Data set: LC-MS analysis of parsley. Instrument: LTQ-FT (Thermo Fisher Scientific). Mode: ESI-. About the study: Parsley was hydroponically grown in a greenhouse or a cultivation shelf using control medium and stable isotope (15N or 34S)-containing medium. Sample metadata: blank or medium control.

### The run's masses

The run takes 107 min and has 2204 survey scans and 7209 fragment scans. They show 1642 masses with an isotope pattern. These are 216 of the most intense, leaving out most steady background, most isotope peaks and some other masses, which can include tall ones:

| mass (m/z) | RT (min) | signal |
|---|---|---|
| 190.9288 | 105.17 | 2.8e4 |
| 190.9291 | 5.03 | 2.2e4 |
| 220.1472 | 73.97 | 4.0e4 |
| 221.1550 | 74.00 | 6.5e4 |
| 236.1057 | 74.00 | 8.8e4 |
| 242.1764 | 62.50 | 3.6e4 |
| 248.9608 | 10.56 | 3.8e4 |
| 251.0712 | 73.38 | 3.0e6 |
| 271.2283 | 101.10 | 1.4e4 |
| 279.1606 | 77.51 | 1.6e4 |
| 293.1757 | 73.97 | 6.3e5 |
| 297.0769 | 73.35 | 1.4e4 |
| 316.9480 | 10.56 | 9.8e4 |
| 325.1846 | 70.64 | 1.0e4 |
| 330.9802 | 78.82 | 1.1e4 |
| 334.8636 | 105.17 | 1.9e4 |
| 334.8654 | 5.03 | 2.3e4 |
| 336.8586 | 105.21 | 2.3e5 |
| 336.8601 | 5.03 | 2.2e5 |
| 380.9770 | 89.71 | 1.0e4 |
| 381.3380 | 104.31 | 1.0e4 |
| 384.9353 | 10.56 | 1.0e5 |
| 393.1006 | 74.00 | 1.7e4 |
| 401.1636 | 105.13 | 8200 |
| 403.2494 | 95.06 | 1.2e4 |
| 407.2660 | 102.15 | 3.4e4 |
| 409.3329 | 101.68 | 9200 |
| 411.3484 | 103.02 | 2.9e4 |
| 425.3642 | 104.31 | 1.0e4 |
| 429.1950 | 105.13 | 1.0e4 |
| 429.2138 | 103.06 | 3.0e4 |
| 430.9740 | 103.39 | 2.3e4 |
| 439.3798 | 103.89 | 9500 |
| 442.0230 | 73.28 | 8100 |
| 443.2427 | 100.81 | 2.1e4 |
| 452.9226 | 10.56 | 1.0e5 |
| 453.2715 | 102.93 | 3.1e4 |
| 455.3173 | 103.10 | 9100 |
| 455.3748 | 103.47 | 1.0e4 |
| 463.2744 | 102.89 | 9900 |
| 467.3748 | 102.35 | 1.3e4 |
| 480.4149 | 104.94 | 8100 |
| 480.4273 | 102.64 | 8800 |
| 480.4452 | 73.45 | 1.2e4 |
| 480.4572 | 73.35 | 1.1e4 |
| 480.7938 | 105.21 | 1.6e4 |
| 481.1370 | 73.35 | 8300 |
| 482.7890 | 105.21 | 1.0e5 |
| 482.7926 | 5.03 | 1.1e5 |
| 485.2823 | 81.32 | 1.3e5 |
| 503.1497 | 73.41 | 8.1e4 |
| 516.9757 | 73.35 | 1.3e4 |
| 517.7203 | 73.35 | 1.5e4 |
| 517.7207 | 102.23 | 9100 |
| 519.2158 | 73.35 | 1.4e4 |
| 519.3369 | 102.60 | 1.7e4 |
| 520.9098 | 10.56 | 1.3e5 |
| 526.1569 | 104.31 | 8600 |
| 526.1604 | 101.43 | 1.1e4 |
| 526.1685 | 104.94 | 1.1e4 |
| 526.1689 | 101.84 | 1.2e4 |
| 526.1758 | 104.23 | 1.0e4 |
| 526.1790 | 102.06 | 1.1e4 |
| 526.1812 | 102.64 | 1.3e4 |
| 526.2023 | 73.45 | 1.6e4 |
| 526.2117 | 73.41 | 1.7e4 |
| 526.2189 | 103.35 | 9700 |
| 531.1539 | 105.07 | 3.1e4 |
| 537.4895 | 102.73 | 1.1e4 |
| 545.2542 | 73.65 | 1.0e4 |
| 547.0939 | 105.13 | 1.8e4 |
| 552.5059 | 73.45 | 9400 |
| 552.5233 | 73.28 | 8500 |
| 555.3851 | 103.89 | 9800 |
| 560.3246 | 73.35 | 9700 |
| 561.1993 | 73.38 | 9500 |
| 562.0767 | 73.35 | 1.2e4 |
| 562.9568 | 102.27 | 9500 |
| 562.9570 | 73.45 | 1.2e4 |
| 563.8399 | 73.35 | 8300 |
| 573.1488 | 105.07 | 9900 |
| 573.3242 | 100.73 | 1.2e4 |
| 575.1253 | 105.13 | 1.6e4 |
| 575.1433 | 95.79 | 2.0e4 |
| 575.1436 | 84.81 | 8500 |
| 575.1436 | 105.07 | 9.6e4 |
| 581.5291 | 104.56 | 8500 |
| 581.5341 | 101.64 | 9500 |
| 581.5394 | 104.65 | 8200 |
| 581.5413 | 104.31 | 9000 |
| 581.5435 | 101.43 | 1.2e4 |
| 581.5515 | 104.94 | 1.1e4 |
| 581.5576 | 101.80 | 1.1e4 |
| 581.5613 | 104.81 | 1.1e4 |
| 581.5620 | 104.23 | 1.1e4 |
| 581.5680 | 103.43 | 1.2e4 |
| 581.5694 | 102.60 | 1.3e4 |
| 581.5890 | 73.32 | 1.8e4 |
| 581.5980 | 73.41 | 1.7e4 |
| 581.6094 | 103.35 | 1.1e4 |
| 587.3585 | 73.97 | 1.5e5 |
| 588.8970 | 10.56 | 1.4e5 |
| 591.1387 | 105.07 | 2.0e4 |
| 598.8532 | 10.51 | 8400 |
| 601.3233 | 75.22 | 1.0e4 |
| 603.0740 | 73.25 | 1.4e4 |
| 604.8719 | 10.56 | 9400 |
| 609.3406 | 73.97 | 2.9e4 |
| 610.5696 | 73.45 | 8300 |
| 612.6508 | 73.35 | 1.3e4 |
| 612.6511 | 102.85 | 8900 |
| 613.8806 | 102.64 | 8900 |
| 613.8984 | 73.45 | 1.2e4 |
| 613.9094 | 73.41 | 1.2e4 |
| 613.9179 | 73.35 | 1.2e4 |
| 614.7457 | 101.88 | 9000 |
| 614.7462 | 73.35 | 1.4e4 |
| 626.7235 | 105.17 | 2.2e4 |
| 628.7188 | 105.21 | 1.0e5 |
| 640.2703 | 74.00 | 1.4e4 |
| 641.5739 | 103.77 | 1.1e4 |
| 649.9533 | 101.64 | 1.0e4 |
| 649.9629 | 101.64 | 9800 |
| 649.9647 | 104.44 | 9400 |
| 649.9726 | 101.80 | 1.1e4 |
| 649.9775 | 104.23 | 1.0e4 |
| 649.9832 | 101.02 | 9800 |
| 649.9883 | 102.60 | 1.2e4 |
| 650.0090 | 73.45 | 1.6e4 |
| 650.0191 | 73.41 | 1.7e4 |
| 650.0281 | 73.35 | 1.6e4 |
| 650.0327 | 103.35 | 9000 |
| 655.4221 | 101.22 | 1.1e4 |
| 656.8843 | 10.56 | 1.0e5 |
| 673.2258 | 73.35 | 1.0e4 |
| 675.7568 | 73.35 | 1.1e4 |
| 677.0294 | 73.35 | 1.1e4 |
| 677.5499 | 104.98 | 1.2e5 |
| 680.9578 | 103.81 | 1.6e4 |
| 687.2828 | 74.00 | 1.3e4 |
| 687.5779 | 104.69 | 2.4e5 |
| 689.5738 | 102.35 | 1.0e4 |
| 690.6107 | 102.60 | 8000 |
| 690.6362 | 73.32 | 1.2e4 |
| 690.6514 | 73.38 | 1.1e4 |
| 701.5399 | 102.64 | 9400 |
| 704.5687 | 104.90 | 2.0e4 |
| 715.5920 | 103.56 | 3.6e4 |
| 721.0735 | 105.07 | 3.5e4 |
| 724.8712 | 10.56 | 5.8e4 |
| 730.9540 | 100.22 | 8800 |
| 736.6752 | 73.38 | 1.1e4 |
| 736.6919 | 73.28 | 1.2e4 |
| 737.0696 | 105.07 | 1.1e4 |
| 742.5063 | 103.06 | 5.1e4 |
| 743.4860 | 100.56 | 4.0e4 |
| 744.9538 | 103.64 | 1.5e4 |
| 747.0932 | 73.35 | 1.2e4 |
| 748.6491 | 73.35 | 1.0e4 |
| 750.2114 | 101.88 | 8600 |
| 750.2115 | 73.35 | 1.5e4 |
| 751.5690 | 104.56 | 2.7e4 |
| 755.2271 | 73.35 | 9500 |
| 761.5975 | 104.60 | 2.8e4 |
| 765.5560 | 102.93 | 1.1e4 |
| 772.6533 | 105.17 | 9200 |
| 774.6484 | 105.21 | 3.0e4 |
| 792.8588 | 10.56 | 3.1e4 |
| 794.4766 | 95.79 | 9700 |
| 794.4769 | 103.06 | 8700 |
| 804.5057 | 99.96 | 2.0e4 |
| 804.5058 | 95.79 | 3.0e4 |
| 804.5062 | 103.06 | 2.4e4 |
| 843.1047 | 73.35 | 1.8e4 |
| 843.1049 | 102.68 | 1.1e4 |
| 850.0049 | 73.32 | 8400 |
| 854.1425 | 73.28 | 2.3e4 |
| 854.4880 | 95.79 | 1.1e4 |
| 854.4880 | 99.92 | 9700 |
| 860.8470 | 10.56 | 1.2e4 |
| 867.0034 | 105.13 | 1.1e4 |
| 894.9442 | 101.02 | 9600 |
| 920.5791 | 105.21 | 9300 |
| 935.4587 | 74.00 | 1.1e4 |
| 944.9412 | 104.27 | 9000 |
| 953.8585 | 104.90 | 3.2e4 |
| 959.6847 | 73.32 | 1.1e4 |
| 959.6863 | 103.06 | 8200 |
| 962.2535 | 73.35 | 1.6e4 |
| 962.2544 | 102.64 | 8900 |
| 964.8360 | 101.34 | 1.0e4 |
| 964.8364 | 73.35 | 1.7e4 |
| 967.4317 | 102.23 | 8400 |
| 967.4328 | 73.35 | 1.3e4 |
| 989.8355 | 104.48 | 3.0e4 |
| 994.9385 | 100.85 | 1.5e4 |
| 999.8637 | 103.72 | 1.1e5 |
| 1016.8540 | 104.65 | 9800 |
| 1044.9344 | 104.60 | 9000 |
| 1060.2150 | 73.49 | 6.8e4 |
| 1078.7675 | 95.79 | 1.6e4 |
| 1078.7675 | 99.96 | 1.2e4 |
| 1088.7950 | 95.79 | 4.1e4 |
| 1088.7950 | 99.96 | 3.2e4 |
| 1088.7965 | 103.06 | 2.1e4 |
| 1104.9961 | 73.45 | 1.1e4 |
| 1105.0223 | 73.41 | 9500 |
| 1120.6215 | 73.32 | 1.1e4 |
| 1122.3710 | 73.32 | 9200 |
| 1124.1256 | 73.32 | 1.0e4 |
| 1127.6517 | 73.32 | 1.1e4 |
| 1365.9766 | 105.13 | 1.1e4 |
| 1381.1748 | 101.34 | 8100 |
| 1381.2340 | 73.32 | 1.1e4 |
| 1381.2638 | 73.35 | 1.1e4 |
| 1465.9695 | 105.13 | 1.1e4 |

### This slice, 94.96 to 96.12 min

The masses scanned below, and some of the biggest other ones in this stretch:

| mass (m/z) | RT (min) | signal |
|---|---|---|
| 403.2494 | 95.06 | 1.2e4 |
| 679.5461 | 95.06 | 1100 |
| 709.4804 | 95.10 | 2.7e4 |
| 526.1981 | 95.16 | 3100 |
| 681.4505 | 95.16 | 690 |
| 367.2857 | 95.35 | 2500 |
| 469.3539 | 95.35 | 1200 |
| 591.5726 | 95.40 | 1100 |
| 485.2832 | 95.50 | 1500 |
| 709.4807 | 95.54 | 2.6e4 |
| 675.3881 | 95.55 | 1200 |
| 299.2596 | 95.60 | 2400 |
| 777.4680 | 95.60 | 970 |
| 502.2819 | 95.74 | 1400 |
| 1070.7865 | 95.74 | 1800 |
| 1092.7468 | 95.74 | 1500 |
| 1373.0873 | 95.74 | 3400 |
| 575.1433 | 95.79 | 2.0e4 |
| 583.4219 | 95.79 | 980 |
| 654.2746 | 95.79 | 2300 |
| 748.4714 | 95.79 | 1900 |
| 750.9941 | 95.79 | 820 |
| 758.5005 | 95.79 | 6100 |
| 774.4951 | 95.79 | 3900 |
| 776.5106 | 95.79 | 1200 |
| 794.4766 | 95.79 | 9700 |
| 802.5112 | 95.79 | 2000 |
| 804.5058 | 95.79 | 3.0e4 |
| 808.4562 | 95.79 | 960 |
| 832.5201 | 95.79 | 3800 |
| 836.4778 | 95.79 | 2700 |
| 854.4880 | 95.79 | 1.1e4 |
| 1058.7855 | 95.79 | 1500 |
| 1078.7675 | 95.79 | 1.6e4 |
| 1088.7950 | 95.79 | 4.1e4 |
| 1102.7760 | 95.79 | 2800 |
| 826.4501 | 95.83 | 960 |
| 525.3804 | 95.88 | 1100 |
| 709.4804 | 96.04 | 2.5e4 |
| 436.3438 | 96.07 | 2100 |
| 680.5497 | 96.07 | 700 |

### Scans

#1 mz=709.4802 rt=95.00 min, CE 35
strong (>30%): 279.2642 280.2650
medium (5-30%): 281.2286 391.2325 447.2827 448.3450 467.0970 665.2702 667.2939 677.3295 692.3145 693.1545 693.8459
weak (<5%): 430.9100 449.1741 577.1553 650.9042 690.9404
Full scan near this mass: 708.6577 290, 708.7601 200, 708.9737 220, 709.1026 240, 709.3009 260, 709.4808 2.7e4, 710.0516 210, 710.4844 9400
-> Ion formula probably C40H70O8P-. This scan alone may not settle the call. Some main peaks are unassigned, so the spectrum may be mixed.

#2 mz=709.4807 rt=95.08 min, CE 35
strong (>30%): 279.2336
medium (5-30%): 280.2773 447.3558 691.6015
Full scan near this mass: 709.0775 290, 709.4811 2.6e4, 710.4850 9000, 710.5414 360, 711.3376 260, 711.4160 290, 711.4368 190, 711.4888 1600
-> Ion C40H70O8P-, likely [M-H]- of C40H71O8P; structure open. Class: Glycerophospholipids.
Peaks:
- m/z 279.2336 C18H31O2-

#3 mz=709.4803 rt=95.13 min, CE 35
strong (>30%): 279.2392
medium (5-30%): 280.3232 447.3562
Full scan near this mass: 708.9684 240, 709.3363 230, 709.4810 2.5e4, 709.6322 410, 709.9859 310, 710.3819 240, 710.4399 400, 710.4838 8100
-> Ion formula probably C40H70O8P-. This scan alone may not settle the call. Some main peaks are unassigned, so the spectrum may be mixed.

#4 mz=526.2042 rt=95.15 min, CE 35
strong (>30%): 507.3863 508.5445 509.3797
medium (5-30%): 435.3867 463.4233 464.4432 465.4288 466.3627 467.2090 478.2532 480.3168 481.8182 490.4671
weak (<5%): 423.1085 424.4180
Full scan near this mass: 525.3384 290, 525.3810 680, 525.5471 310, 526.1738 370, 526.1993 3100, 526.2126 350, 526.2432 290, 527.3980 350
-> Ion formula probably C23H32N3O11-. Some main peaks are unassigned, so the spectrum may be mixed.

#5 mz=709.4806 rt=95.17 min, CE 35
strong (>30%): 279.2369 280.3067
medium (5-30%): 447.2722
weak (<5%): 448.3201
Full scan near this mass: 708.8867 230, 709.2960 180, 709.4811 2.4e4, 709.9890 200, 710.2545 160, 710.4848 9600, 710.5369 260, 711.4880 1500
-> Ion formula probably C40H70O8P-. This scan alone may not settle the call. Some main peaks are unassigned, so the spectrum may be mixed.

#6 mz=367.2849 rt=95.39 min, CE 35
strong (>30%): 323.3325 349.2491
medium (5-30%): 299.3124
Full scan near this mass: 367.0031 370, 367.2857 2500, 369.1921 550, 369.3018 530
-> Ion formula probably C22H39O4-. Some main peaks are unassigned, so the spectrum may be mixed.

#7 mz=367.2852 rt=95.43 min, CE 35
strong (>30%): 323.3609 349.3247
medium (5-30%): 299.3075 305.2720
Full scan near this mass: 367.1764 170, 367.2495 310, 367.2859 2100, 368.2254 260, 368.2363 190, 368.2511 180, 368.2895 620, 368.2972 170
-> Ion formula probably C22H39O4-. Some main peaks are unassigned, so the spectrum may be mixed.

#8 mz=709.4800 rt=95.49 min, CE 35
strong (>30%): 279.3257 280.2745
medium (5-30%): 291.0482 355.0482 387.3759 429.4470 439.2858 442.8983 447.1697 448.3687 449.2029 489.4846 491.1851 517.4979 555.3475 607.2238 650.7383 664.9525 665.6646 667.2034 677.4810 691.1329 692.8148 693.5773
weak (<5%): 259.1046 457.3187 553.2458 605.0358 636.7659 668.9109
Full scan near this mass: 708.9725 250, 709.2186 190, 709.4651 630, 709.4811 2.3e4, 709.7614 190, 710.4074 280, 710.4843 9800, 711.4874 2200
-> Ion formula probably C40H70O8P-. This scan alone may not settle the call. Some main peaks are unassigned, so the spectrum may be mixed.

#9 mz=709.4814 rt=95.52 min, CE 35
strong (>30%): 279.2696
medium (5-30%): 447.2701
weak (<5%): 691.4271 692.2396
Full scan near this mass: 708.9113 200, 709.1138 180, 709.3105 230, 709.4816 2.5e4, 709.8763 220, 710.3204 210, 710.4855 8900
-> A weak lead: PA 37:4, C40H71O8P, [M-H]-. This scan alone may not settle the call.
Peaks:
- m/z 279.2696 C19H35O-

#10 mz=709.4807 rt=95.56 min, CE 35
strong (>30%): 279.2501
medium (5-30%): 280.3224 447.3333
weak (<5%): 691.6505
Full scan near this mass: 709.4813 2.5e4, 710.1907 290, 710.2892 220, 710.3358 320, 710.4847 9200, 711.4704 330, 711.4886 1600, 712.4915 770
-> Ion formula probably C40H70O8P-. This scan alone may not settle the call. Some main peaks are unassigned, so the spectrum may be mixed.

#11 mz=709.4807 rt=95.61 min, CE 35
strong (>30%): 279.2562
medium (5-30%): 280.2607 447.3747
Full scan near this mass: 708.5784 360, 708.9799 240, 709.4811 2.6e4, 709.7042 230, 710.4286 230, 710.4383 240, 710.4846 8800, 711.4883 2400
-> Ion formula probably C40H70O8P-. This scan alone may not settle the call. Some main peaks are unassigned, so the spectrum may be mixed.

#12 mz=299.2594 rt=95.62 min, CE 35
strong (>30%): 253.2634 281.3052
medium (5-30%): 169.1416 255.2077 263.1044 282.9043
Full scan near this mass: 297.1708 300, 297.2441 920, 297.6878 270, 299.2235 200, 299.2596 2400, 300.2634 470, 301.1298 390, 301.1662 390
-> Ion formula probably C18H35O3-. Some main peaks are unassigned, so the spectrum may be mixed.

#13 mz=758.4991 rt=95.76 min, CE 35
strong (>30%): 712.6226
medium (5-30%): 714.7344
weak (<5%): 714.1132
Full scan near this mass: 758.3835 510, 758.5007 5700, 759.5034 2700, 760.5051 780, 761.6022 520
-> Ion formula probably C40H73NO10P-. This scan alone may not settle the call. Some main peaks are unassigned, so the spectrum may be mixed.

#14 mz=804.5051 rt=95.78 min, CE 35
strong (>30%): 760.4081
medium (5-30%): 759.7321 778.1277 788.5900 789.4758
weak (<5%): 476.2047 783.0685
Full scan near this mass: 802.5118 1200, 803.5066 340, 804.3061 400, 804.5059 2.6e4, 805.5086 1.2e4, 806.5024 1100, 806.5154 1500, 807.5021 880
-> Elutes with scan 13, and the two masses fit one molecule, C40H74NO10P, as [M-H]- there and [M+HCOO]- here. The ion is then C41H75NO12P-.

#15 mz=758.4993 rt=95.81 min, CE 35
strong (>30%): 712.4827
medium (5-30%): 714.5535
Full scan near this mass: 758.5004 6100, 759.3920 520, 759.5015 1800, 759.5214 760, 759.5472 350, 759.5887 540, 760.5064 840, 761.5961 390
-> Ion formula probably C40H73NO10P-.

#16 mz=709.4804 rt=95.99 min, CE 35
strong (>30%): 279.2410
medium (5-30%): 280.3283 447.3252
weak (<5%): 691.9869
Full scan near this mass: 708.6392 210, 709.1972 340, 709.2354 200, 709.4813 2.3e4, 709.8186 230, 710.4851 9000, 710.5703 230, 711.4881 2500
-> Composition C40H70O8P-; not identified further. This scan alone may not settle the call. Some main peaks are unassigned, so the spectrum may be mixed.

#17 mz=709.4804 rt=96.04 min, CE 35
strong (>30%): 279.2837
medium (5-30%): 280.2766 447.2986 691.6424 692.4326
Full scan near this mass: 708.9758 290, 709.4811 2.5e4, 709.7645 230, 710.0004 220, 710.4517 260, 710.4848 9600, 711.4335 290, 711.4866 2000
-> Ion formula probably C40H70O8P-. This scan alone may not settle the call. Some main peaks are unassigned, so the spectrum may be mixed.

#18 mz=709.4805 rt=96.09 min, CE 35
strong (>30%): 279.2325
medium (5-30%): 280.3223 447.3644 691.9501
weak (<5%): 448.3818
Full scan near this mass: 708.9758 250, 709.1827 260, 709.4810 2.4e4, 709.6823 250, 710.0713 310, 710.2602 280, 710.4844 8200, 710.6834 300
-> Ion C40H70O8P-, likely [M-H]- of C40H71O8P; structure open. Class: Glycerophospholipids.
Candidates for C40H71O8P [M-H]-, with the chance of each:
- CCCCCC=CCC=CCCCCCCCC(=O)OCC(COP(=O)(O)OC)OC(=O)CCCCCCCC=CCC=CCCCCC, p=17%
- CCCC=CCC=CCCCCCCCC(=O)OCC(COP(=O)(O)OCCC)OC(=O)CCCCCCCC=CCC=CCCCCC, p=5%
- CCCCC=CCC=CCCCCCCCC(=O)OCC(COP(=O)(O)OCC)OC(=O)CCCCCCCC=CCC=CCCCCC, p=5%
- not listed, p=73%
Peaks:
- m/z 279.2325 C18H31O2-

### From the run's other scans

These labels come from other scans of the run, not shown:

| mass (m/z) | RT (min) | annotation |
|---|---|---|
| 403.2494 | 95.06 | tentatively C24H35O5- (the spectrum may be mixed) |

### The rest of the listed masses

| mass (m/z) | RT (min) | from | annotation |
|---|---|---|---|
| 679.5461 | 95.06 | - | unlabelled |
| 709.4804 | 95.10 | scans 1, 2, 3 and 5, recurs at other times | probably C40H71O8P [M-H]- (perhaps background, or a peak's tail) |
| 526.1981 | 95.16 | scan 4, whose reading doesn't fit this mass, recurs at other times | unlabelled (perhaps background, or a peak's tail) |
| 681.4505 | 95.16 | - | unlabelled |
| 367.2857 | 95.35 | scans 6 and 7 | tentatively C22H39O4- (the spectrum may be mixed) |
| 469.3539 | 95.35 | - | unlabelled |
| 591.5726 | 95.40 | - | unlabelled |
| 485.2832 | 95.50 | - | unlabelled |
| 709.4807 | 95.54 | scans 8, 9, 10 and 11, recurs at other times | tentatively PA 37:4, C40H71O8P [M-H]- (perhaps background, or a peak's tail) |
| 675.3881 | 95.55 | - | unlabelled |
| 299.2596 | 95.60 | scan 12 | tentatively C18H35O3- (the spectrum may be mixed) |
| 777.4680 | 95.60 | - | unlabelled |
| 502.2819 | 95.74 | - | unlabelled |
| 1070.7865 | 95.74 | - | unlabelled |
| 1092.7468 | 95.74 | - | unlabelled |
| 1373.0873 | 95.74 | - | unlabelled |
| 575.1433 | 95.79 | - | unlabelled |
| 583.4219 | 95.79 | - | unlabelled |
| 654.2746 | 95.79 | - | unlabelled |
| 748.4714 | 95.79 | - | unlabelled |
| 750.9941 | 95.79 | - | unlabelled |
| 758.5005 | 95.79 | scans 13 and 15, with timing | probably [M-H]- of the molecule that gives 804.5058 (tentatively C40H74NO10P) |
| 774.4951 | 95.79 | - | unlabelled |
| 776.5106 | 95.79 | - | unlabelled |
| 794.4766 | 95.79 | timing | probably [M+Cl]- of the molecule that gives 804.5058 (tentatively C40H74NO10P) |
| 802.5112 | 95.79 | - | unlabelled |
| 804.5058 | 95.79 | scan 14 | tentatively C41H75NO12P- (the spectrum may be mixed), which with 758.5005 and 794.4766 fits [M+HCOO]- of C40H74NO10P |
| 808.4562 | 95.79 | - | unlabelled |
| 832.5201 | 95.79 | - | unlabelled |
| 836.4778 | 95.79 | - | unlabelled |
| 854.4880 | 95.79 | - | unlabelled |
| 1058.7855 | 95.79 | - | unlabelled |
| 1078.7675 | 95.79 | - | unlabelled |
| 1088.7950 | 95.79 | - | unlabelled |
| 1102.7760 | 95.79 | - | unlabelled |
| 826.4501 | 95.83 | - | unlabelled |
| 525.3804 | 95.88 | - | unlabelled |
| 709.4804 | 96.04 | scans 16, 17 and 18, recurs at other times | probably C40H71O8P [M-H]- (perhaps background, or a peak's tail) |
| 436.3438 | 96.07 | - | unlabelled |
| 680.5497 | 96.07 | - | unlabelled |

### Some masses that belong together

- At 95.79 min, 3 masses probably come from one molecule, C40H74NO10P: 804.5058 [M+HCOO]-, 758.5005 [M-H]- and 794.4766 [M+Cl]-.